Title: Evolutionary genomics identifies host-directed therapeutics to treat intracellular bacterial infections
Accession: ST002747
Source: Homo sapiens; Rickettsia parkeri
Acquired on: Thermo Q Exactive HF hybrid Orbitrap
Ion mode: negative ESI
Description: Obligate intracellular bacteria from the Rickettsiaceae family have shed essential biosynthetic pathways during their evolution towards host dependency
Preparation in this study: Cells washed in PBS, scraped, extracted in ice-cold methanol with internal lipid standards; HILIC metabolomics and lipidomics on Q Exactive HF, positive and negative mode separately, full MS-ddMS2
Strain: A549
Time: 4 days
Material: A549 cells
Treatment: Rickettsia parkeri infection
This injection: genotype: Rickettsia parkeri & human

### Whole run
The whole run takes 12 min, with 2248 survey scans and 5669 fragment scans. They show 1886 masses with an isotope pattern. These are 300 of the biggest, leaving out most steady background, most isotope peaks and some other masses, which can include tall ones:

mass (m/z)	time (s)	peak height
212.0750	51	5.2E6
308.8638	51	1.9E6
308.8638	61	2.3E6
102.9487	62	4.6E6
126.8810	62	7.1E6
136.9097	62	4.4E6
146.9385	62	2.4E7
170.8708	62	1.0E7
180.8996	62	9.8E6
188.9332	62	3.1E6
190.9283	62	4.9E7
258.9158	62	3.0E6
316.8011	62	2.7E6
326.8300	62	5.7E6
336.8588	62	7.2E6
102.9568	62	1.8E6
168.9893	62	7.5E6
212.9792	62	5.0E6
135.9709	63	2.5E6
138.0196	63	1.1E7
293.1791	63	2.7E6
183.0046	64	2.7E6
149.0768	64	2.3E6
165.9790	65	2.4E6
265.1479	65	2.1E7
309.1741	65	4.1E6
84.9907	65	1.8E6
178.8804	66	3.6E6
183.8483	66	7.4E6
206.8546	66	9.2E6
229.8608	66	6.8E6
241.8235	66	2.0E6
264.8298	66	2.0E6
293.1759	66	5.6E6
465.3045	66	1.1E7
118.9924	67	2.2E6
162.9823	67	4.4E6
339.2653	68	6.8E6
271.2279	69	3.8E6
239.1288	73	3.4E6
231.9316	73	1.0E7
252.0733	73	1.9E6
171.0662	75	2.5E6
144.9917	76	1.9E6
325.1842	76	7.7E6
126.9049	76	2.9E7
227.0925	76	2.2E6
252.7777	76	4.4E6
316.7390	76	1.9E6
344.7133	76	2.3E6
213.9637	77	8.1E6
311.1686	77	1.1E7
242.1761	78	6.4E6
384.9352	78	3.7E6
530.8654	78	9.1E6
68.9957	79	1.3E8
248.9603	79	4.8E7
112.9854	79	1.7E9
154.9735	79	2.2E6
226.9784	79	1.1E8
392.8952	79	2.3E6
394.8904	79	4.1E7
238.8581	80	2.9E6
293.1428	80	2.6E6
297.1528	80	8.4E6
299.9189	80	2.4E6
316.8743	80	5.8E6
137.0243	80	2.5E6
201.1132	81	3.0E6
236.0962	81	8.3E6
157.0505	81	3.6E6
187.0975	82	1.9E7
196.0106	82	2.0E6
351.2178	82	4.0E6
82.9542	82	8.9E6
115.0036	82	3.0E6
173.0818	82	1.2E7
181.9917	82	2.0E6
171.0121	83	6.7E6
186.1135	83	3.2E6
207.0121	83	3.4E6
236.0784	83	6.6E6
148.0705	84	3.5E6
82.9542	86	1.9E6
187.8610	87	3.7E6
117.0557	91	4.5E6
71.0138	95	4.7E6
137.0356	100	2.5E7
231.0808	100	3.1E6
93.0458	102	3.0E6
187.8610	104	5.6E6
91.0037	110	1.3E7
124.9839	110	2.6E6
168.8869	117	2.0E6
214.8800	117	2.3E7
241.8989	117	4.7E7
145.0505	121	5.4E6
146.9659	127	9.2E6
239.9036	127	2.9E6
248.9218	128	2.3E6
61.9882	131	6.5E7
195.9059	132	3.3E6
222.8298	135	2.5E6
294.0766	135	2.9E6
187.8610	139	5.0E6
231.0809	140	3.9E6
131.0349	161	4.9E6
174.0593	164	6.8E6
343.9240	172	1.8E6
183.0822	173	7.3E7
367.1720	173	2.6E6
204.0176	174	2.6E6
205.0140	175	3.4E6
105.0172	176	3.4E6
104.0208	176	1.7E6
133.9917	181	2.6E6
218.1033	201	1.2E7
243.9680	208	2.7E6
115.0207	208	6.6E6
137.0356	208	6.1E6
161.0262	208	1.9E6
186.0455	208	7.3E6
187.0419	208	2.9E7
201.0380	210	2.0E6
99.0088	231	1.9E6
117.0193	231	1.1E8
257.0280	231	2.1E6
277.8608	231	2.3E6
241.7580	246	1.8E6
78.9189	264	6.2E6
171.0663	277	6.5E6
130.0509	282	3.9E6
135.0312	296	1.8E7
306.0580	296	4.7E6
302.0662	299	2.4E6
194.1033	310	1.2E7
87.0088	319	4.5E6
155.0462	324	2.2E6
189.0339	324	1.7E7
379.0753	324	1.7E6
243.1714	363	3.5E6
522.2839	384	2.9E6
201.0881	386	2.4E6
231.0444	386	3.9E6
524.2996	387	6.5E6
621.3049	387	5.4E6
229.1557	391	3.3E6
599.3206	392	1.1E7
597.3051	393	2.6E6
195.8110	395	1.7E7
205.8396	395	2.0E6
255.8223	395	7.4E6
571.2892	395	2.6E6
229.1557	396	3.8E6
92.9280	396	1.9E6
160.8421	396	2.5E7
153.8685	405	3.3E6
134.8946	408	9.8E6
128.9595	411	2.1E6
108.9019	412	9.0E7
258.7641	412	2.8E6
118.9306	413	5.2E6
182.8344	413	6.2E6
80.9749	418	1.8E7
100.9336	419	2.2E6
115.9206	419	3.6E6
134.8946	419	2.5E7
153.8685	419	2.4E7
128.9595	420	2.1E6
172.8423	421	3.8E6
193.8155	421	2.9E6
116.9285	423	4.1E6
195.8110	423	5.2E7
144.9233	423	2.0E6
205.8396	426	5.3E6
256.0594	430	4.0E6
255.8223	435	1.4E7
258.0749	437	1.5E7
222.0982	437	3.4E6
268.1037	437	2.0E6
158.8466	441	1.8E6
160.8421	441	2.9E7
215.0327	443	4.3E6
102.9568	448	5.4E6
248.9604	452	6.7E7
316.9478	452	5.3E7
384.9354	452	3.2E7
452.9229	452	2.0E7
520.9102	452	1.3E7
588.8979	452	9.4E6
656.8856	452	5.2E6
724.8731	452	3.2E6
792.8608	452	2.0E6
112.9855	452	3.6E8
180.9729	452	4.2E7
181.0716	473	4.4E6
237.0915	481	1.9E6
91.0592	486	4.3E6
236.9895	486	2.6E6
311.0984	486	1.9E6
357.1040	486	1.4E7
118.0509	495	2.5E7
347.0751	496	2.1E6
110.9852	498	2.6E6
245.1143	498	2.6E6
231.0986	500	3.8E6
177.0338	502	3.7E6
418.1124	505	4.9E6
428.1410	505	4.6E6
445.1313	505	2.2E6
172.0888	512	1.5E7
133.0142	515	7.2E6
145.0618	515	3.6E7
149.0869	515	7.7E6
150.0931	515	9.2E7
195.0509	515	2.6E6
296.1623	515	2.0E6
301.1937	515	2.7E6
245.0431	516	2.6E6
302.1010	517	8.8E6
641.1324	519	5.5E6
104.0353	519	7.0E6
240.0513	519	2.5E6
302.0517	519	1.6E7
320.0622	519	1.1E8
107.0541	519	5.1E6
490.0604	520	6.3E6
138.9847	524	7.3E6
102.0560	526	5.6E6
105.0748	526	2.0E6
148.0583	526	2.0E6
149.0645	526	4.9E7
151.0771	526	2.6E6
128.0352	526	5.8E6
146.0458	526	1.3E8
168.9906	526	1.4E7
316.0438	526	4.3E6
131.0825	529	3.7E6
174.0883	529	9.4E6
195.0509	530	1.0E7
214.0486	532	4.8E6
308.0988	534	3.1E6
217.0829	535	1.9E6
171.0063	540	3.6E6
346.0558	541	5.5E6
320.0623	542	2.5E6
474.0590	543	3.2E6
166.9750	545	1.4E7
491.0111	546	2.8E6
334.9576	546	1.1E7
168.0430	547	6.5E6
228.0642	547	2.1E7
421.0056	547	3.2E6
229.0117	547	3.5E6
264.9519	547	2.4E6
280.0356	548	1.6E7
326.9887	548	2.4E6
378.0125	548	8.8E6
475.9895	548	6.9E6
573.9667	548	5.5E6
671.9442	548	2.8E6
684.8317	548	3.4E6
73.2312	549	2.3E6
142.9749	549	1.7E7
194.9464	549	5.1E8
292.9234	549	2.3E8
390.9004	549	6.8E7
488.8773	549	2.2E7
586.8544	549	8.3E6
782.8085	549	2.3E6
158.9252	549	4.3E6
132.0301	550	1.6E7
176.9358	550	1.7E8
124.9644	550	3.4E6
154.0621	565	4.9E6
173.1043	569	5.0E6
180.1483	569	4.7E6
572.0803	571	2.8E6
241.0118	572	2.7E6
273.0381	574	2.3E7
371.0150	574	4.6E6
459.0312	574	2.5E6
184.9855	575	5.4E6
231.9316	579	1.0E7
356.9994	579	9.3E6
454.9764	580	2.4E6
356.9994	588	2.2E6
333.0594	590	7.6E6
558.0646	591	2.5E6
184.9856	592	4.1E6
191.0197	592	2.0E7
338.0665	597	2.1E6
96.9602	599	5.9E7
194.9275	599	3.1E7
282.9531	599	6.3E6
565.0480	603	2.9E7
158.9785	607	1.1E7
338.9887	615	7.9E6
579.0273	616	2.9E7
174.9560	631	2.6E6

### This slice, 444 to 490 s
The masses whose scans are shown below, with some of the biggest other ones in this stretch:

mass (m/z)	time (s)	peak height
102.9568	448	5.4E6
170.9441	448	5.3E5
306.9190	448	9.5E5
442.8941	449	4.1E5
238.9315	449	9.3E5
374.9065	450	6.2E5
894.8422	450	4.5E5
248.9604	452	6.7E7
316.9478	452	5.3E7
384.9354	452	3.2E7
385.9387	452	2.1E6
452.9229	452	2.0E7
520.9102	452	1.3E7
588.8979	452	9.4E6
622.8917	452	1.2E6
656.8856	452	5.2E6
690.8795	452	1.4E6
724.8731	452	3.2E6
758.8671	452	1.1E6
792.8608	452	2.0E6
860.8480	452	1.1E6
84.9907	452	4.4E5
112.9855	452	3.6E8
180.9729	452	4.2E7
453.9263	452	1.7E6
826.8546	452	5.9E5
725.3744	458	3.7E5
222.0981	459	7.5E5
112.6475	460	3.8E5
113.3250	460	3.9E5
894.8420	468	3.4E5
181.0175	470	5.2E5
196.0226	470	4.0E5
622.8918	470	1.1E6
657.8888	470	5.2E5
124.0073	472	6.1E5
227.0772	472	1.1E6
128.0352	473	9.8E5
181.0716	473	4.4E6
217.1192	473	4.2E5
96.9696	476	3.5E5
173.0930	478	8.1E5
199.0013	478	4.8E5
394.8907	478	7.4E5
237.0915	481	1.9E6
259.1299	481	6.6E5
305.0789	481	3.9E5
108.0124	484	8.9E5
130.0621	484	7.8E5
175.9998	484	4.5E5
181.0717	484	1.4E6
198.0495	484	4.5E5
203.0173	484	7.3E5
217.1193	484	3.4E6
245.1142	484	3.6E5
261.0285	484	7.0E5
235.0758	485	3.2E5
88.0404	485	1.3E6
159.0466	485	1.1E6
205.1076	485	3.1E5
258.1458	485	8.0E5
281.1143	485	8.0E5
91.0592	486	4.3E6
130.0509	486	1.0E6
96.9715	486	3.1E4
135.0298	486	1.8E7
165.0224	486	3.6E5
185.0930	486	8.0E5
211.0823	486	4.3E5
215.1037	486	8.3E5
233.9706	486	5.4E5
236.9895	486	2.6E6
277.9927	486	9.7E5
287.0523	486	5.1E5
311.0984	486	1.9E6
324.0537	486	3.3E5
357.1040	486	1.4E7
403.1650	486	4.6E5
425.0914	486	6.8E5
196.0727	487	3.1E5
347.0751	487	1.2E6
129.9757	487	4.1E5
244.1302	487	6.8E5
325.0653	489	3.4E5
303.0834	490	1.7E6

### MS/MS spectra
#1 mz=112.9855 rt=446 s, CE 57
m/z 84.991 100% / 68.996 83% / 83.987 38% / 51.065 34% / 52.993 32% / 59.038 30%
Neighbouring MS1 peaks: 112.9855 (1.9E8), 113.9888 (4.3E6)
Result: C2F3O2-; most likely C2HF3O2 as [M-H]-. No structure assigned.
Structure candidates for C2HF3O2 [M-H]-, most likely first:
Trifluoroacetic acid, O=C(O)C(F)(F)F, p=46%
2,2-difluoro-2-hydroxyacetyl fluoride, O=C(F)C(O)(F)F, p=21%
fluoro 2,2-difluoroacetate, O=C(OF)C(F)F, p=5%
other, p=28%
Fragment ions:
84.991 = CF3O- loss of CO
68.996 = CF3- loss of CO2

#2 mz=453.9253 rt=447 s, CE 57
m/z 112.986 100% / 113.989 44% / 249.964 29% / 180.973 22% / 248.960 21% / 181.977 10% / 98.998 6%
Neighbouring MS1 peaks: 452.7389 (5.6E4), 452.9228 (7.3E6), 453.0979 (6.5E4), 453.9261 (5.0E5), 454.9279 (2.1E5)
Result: Reads as inorganic or metal-containing ion.

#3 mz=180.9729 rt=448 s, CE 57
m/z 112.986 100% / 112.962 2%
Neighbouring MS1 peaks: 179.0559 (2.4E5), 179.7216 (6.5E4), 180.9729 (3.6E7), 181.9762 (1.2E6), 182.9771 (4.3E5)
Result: Appears at about the same time as scan 1, and together they fit one molecule, C2HF3O2, as [M-H]- there and [M-H+HCOONa]- here. So this ion is probably C3HF3NaO4-.
Fragment ions:
112.986 = C2F3O2- loss of CHNaO2

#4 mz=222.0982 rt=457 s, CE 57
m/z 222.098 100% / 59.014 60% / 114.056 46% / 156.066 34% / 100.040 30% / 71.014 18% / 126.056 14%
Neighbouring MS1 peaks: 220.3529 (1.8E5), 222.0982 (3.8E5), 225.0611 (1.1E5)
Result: C8H16NO6-; most likely C8H17NO6 as [M-H]-. No structure assigned.
Structure candidates for C8H17NO6 [M-H]-, most likely first:
N-(1,3,4,5,6-pentahydroxyhexan-2-yl)acetamide, CC(=O)NC(CO)C(O)C(O)C(O)CO, p=41%
N-[(2S,3R,4R,5R)-2,3,4,5,6-pentahydroxyhexyl]acetamide, CC(=O)NCC(O)C(O)C(O)C(O)CO, p=3%
CC(=O)NC(CO)C(O)C(CO)OCO, p=3%
other, p=53%
Fragment ions:
222.098 = C8H16NO6- (precursor)
156.066 = C7H10NO3-
126.056 = C6H8NO2-
114.056 = C5H8NO2-
100.040 = C4H6NO2-
71.014 = C3H3O2-
59.014 = C2H3O2-

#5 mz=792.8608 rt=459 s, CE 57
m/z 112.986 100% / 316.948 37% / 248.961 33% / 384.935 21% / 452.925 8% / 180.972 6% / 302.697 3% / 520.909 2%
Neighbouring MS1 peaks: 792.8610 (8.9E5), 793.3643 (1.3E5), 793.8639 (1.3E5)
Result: Likely salt cluster ion: C12H8O20F6Na9-.

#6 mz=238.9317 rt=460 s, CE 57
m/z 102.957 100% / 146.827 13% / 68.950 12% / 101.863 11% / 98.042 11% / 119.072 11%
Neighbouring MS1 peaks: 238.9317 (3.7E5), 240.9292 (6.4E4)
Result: Reads as inorganic or metal-containing ion.

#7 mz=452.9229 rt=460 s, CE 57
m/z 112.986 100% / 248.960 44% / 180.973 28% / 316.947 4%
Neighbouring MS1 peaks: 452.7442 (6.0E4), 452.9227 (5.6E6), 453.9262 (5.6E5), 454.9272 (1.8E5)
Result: Reads as inorganic or metal-containing ion.

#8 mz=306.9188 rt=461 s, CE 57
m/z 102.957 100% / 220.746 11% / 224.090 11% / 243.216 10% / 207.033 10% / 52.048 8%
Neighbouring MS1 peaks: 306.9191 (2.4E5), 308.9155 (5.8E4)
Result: Likely salt cluster ion: C4H4O8ClNa4-. A better scan would help confirm this.

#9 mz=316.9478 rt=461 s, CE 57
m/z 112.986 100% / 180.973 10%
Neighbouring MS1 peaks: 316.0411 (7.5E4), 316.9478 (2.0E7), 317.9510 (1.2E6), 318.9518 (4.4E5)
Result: Likely salt cluster ion: C5HO6F6Na2-.

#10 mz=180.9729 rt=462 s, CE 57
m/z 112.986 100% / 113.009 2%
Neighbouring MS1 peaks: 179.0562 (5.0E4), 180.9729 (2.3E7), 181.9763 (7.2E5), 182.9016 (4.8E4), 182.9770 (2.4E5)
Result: This mass peaks at the same time as that of scan 1, and the two masses fit one molecule, C2HF3O2, as [M-H]- there and [M-H+HCOONa]- here. Likely Trifluoroacetic acid, O=C(O)C(F)(F)F (C2HF3O2, [M-H+HCOONa]-). Another ion of the same compound would help confirm this.
Fragment ions:
112.986 = C2F3O2- loss of CHNaO2

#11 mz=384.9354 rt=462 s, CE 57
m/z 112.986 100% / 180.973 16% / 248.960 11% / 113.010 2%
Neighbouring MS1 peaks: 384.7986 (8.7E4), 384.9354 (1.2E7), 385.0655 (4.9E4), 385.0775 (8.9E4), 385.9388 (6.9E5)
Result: Likely salt cluster ion: C6O6F9Na2-.

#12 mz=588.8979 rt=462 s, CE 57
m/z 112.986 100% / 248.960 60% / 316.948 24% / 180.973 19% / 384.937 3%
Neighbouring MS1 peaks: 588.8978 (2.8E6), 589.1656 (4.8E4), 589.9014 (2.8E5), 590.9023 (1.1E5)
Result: Reads as inorganic or metal-containing ion.

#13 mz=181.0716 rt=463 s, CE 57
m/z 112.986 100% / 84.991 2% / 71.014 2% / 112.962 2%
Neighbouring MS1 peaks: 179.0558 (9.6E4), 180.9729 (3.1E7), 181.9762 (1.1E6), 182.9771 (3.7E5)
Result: The ion is C6H13O6-. Another ion of the same compound would help confirm this. Some main peaks are unassigned, so the spectrum may be mixed. The spectrum may be mixed.

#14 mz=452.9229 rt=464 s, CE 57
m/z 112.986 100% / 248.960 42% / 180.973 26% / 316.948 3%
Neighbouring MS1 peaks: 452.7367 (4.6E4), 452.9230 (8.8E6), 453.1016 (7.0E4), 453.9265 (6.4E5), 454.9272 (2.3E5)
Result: Reads as inorganic or metal-containing ion.

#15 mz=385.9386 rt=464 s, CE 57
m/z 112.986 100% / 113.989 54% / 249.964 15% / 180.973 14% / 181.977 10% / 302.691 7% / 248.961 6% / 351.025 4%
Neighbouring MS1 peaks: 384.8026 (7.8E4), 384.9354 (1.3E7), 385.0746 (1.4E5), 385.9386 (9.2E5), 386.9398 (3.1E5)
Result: Reads as inorganic or metal-containing ion.

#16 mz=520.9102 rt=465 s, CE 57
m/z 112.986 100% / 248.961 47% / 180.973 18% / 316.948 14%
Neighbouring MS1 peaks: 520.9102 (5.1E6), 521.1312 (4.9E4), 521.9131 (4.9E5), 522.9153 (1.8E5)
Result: Reads as inorganic or metal-containing ion.

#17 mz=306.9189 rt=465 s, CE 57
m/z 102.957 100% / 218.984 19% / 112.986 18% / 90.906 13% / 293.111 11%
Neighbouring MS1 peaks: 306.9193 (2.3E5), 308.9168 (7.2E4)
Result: Reads as inorganic or metal-containing ion.

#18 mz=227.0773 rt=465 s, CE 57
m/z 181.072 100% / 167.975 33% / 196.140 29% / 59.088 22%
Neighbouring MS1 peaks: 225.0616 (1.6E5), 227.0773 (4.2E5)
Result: The ion is C7H15O8-.
Fragment ions:
181.072 = C6H13O6- loss of CH2O2

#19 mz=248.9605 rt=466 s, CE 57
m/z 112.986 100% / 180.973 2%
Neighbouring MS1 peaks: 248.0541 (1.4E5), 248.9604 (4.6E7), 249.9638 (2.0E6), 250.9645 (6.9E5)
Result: Elutes with scan 10, and together they fit one molecule, C2HF3O2, as [M-H+HCOONa]- there and [2M+Na-2H]- here. Without that clue: Likely salt cluster ion: C4O4F6Na-.

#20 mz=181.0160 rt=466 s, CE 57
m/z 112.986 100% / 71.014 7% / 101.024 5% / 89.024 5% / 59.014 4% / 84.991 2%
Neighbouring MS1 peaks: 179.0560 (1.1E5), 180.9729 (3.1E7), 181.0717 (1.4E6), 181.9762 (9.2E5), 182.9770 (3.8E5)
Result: Unassigned. The spectrum may be mixed.

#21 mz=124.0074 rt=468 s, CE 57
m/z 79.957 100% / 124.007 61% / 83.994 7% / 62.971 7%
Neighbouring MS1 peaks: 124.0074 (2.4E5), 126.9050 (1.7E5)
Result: C2H6NO3S-; most likely C2H7NO3S as [M-H]-. No structure assigned.
Structure candidates for C2H7NO3S [M-H]-, most likely first:
Taurine, NCCS(=O)(=O)O, p=32%
other, p=68%

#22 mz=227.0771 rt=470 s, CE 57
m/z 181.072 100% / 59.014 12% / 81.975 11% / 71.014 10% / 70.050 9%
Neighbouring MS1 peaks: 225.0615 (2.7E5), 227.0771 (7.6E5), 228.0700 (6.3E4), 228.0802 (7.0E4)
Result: The ion is C7H15O8-. Class: Organooxygen compounds.
Fragment ions:
181.072 = C6H13O6- loss of CH2O2
71.014 = C3H3O2-
59.014 = C2H3O2-

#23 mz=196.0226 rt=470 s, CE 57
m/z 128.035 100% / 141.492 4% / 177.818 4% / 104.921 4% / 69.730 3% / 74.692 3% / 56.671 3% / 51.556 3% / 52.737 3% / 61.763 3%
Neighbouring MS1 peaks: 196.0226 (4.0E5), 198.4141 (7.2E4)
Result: Ion formula probably C6H7NNaO5-. Another ion of the same compound would help confirm this.
Fragment ions:
128.035 = C5H6NO3- loss of CHNaO2

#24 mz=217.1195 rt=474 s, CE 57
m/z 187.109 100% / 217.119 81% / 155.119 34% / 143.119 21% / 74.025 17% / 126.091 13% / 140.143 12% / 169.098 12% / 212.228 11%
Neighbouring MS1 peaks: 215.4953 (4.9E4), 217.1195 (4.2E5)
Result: C9H17N2O4-; most likely C9H18N2O4 as [M-H]-. No structure assigned.
Structure candidates for C9H18N2O4 [M-H]-, most likely first:
Leu-Ser, CC(C)CC(N)C(=O)NC(CO)C(=O)O, p=16%
isoleucylserine, CCC(C)C(N)C(=O)NC(CO)C(=O)O, p=11%
other, p=73%
Fragment ions:
217.119 = C9H17N2O4- (precursor)
187.109 = C8H15N2O3- loss of CH2O
169.098 = C8H13N2O2- loss of CH4O2
155.119 = C8H15N2O- loss of CH2O3
143.119 = C7H15N2O- loss of C2H2O3
74.025 = C2H4NO2-

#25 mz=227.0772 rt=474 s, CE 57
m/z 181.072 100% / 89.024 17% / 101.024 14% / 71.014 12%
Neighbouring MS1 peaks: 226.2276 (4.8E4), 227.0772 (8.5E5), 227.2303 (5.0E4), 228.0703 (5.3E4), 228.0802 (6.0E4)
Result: The ion is C7H15O8-.
Fragment ions:
181.072 = C6H13O6- loss of CH2O2
101.024 = C4H5O3-
89.024 = C3H5O3-
71.014 = C3H3O2-

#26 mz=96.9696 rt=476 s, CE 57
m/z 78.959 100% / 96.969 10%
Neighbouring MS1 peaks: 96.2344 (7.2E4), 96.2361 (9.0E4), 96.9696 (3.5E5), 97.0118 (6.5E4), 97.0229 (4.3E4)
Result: The ion is H2O4P-. Possibly formed in the source.
Fragment ions:
96.969 = H2O4P- (precursor)
78.959 = O3P- loss of H2O

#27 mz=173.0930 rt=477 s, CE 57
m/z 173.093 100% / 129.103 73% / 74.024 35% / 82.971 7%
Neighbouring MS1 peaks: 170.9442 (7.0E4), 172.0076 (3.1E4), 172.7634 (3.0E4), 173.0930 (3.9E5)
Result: C7H13N2O3-; most likely C7H14N2O3 as [M-H]-. No structure assigned.
Structure candidates for C7H14N2O3 [M-H]-, most likely first:
val-gly, CC(C)C(N)C(=O)NCC(=O)O, p=10%
CCN(C)CC(=O)NCC(=O)O (in silico), p=6%
CCC(NC)C(=O)NCC(=O)O (in silico), p=4%
2-(5-aminopentanoylamino)acetic acid, NCCCCC(=O)NCC(=O)O (in silico), p=4%
other, p=76%
Fragment ions:
173.093 = C7H13N2O3- (precursor)
129.103 = C6H13N2O- loss of CO2
74.024 = C2H4NO2- loss of C5H9NO

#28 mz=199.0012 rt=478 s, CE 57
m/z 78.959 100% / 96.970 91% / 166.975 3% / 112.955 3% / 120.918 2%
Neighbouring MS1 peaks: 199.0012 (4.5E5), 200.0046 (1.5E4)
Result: C4H8O7P-; most likely C4H9O7P as [M-H]-. No structure assigned.
Structure candidates for C4H9O7P [M-H]-, most likely first:
COC(=O)C(O)COP(=O)(O)O (in silico), p=11%
Erythrose 4-phosphate, O=CC(O)C(O)COP(=O)(O)O, p=10%
COC(COP(=O)(O)O)C(=O)O (in silico), p=5%
other, p=74%
Fragment ions:
96.970 = H2O4P-
78.959 = O3P-

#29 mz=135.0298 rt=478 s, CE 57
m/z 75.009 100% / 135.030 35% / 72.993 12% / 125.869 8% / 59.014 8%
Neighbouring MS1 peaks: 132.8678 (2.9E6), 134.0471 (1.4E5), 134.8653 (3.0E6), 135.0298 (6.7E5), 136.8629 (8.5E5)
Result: The ion is C4H7O5-.
Fragment ions:
135.030 = C4H7O5- (precursor)
75.009 = C2H3O3- loss of C2H4O2
72.993 = C2HO3- loss of C2H6O2
59.014 = C2H3O2- loss of C2H4O3

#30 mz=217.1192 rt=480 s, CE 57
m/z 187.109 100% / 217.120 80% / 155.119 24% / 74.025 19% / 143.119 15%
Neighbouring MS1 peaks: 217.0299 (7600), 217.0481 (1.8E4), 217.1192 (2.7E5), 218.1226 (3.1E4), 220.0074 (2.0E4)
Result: C9H17N2O4-; most likely C9H18N2O4 as [M-H]-. No structure assigned.
Structure candidates for C9H18N2O4 [M-H]-, most likely first:
Leu-Ser, CC(C)CC(N)C(=O)NC(CO)C(=O)O, p=16%
isoleucylserine, CCC(C)C(N)C(=O)NC(CO)C(=O)O, p=11%
other, p=73%
Fragment ions:
217.120 = C9H17N2O4- (precursor)
187.109 = C8H15N2O3- loss of CH2O
155.119 = C8H15N2O- loss of CH2O3
143.119 = C7H15N2O- loss of C2H2O3
74.025 = C2H4NO2-

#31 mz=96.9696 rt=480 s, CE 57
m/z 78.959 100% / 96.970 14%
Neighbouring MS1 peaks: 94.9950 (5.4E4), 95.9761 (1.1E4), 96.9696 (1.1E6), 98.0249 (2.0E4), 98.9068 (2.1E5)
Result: The ion is H2O4P-. Possibly formed in the source.
Fragment ions:
96.970 = H2O4P- (precursor)
78.959 = O3P- loss of H2O

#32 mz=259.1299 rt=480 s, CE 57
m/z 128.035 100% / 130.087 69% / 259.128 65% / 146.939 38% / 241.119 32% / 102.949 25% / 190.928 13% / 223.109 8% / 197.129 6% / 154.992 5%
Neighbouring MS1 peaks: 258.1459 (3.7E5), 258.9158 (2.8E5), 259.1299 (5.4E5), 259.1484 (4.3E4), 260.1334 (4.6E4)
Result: Level 2: gamma-Glutamylleucine | C11H20N2O5 | [M-H]- | CC(C)CC(NC(=O)CCC(N)C(=O)O)C(=O)O Isomers are not excluded.
Fragment ions:
259.128 = C11H19N2O5- (precursor)
241.119 = C11H17N2O4- loss of H2O
223.109 = C11H15N2O3- loss of 2 H2O
197.129 = C10H17N2O2- loss of CH2O3
130.087 = C6H12NO2-
128.035 = C5H6NO3-

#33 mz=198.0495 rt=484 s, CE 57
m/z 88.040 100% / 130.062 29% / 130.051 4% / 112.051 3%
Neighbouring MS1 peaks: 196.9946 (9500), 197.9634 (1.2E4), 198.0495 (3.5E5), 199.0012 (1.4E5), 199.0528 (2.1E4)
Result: C5H9N3NaO4-; most likely C4H9N3O2 as [M-H+HCOONa]-. No structure assigned. Another ion of the same compound would help confirm this.
Fragment ions:
130.062 = C4H8N3O2- loss of CHNaO2
88.040 = C3H6NO2-

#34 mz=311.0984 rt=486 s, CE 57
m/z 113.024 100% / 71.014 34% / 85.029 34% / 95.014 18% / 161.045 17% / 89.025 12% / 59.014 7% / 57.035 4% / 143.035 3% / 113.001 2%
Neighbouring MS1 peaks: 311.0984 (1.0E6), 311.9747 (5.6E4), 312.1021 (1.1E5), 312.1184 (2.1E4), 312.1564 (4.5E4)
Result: C11H19O10-; most likely C11H20O10 as [M-H]-. No structure assigned.
Structure candidates for C11H20O10 [M-H]-, most likely first:
Arabino-galactose, OCC1OC(O)C(O)C(OC2OCC(O)C(O)C2O)C1O, p=14%
beta-Gal-(1->3)-Ara, OCC1OC(OC2C(O)COC(O)C2O)C(O)C(O)C1O, p=4%
OCC(O)C1OC(OC2C(O)OCC(O)C2O)C(O)C1O, p=3%
other, p=79%
Fragment ions:
161.045 = C6H9O5-
113.024 = C5H5O3-
95.014 = C5H3O2-
89.025 = C3H5O3-
85.029 = C4H5O2-
71.014 = C3H3O2-
59.014 = C2H3O2-
57.035 = C3H5O-

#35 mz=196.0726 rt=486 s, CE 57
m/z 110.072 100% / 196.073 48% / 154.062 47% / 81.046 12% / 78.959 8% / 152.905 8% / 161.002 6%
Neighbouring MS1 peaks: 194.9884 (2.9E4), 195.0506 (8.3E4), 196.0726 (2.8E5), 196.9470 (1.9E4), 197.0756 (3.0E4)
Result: [M-H]- of C8H11N3O3; best candidate, uncertain: N-Acetylhistidine, CC(=O)NC(Cc1cnc[nH]1)C(=O)O.
Structure candidates for C8H11N3O3 [M-H]-, most likely first:
N-Acetylhistidine, CC(=O)NC(Cc1cnc[nH]1)C(=O)O, p=60%
3-(1-acetylimidazol-2-yl)-2-aminopropanoic acid, CC(=O)n1ccnc1CC(N)C(=O)O, p=4%
2-acetamido-3-(1H-imidazol-2-yl)propanoic acid, CC(=O)NC(Cc1ncc[nH]1)C(=O)O (in silico), p=3%
other, p=33%
Fragment ions:
196.073 = C8H10N3O3- (precursor)
154.062 = C6H8N3O2- loss of C2H2O
110.072 = C5H8N3- loss of C3H2O3
81.046 = C4H5N2-

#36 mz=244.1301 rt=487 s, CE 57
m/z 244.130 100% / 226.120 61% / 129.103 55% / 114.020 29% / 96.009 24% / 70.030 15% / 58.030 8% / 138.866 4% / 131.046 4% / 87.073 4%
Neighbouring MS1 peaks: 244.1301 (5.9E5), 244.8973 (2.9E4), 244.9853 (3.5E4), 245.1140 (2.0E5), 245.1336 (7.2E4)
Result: The ion is C10H18N3O4-. Class: Carboxylic acids and derivatives.
Fragment ions:
244.130 = C10H18N3O4- (precursor)
226.120 = C10H16N3O3- loss of H2O
131.046 = C4H7N2O3-
129.103 = C6H13N2O-
114.020 = C4H4NO3-
96.009 = C4H2NO2-
70.030 = C3H4NO-
58.030 = C2H4NO-

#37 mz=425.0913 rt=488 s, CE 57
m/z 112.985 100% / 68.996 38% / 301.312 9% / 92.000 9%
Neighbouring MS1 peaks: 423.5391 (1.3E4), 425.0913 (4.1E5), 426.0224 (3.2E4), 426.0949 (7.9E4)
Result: Appears at about the same time as scan 34, and together they fit one molecule, C11H20O10, as [M-H]- there and [M+CF3COO]- here. Going by this scan only: The ion is C13H22NaO14-. Another ion of the same compound would help confirm this.
Fragment ions:
112.985 = C2H2NaO4-
68.996 = CH2NaO2-

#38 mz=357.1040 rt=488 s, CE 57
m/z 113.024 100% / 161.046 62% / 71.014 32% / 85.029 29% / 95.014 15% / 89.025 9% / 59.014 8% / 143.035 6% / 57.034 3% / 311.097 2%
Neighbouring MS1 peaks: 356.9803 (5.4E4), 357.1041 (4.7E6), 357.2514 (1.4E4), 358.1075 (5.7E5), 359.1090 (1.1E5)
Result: Elutes with scan 34, and together they fit one molecule, C11H20O10, as [M-H]- there and [M+HCOO]- here. The ion is then C12H21O12-.
Fragment ions:
161.046 = C6H9O5-
143.035 = C6H7O4-
113.024 = C5H5O3-
95.014 = C5H3O2-
89.025 = C3H5O3-
85.029 = C4H5O2-
71.014 = C3H3O2-
59.014 = C2H3O2-

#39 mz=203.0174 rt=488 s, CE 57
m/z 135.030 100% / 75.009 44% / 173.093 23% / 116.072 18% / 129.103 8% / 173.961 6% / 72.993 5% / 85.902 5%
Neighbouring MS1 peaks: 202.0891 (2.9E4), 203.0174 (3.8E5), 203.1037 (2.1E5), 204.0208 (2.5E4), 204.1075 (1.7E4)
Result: The ion is C5H8NaO7-. Another ion of the same compound would help confirm this.
Fragment ions:
135.030 = C4H7O5- loss of CHNaO2
75.009 = C2H3O3-
72.993 = C2HO3-

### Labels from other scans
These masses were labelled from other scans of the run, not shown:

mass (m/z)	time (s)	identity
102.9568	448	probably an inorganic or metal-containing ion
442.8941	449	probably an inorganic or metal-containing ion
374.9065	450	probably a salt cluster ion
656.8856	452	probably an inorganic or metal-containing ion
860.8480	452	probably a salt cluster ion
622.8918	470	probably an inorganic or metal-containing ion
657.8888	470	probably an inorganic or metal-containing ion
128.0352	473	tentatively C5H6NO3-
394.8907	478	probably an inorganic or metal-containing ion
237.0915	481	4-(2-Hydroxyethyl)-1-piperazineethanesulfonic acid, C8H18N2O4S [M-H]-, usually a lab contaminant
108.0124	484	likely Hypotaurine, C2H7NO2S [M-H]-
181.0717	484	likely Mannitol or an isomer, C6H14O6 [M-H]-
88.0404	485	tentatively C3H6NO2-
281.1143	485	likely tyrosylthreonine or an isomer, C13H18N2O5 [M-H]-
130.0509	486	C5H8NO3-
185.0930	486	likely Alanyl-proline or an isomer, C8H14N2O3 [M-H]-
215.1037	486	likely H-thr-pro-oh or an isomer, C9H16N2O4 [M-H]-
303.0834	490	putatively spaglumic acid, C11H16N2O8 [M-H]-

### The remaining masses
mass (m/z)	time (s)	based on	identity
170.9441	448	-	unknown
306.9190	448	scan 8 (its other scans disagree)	probably a salt cluster ion
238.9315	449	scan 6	probably an inorganic or metal-containing ion
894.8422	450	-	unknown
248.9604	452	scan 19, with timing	probably [2M+Na-2H]- of the molecule that gives 180.9729 (likely Trifluoroacetic acid), usually a lab contaminant
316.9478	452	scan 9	probably a salt cluster ion
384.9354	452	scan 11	probably a salt cluster ion
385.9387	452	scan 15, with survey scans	probably an isotope peak of 384.9354
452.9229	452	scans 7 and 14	probably an inorganic or metal-containing ion
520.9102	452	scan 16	probably an inorganic or metal-containing ion
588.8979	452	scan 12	probably an inorganic or metal-containing ion
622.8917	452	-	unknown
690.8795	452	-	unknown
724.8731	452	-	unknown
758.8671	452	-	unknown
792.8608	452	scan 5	probably a salt cluster ion
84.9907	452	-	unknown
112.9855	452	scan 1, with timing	probably [M-H]- of the molecule that gives 180.9729 (likely Trifluoroacetic acid), usually a lab contaminant
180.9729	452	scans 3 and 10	likely Trifluoroacetic acid, C2HF3O2 [M-H+HCOONa]-, usually a lab contaminant
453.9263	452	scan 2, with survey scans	probably an isotope peak of 452.9229
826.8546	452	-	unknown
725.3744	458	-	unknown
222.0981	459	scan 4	probably C8H17NO6 [M-H]-
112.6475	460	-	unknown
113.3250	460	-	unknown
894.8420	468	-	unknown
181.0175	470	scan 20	unknown
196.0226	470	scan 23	tentatively C6H7NNaO5-
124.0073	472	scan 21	probably C2H7NO3S [M-H]-
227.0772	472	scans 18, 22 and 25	C7H15O8-
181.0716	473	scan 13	probably C6H13O6- (the spectrum may be mixed)
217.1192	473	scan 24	probably C9H18N2O4 [M-H]-
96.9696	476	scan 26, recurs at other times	probably H2O4P- (perhaps background, or a peak's tail)
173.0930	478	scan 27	probably C7H14N2O3 [M-H]-
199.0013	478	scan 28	probably C4H9O7P [M-H]-
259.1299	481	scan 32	putatively gamma-Glutamylleucine or an isomer, C11H20N2O5 [M-H]-
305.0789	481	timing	probably [M-H+HCOONa]- of the molecule that gives 237.0915 (C8H18N2O4S), usually a lab contaminant
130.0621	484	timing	probably [M-H]- of the molecule that gives 198.0495 (C4H9N3O2)
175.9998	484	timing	probably [M-H+HCOONa]- of the molecule that gives 108.0124 (likely Hypotaurine)
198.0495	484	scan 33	probably C4H9N3O2 [M-H+HCOONa]-
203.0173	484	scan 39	probably C5H8NaO7-
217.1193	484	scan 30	probably C9H18N2O4 [M-H]-
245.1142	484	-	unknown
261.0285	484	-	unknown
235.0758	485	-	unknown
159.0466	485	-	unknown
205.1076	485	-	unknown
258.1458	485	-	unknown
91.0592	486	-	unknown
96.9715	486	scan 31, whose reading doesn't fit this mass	unknown
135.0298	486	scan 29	C4H7O5-
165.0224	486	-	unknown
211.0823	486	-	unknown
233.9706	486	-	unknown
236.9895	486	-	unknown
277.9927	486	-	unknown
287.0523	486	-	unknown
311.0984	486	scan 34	probably C11H20O10 [M-H]-
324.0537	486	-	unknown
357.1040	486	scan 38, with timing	probably [M+HCOO]- of the molecule that gives 311.0984 (C11H20O10)
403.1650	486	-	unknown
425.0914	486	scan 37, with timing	probably C13H22NaO14-, though it may just be [M+CF3COO]- of the molecule that gives 311.0984 (C11H20O10)
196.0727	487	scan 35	tentatively N-Acetylhistidine, C8H11N3O3 [M-H]-
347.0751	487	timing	probably [M+Cl]- of the molecule that gives 311.0984 (C11H20O10)
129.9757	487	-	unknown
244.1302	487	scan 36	C10H18N3O4-
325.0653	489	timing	probably [M+Na-2H]- of the molecule that gives 303.0834 (putatively spaglumic acid)

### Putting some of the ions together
- At 452 s, 3 masses probably come from one molecule, likely Trifluoroacetic acid (C2HF3O2), usually a lab contaminant: 180.9729 [M-H+HCOONa]-, 112.9855 [M-H]- and 248.9604 [2M+Na-2H]-.
- At 481 s, 2 masses probably come from one molecule, 4-(2-Hydroxyethyl)-1-piperazineethanesulfonic acid (C8H18N2O4S), usually a lab contaminant: 237.0915 [M-H]- and 305.0789 [M-H+HCOONa]-.
- At 484 s, 2 masses probably come from one molecule, likely Hypotaurine (C2H7NO2S): 108.0124 [M-H]- and 175.9998 [M-H+HCOONa]-.
- At 484 s, 2 masses probably come from one molecule, C4H9N3O2: 198.0495 [M-H+HCOONa]- and 130.0621 [M-H]-.
- At 486 s, 3 masses probably come from one molecule, C11H20O10: 311.0984 [M-H]-, 357.1040 [M+HCOO]- and 347.0751 [M+Cl]-.
- At 490 s, 2 masses probably come from one molecule, putatively spaglumic acid (C11H16N2O8): 303.0834 [M-H]- and 325.0653 [M+Na-2H]-.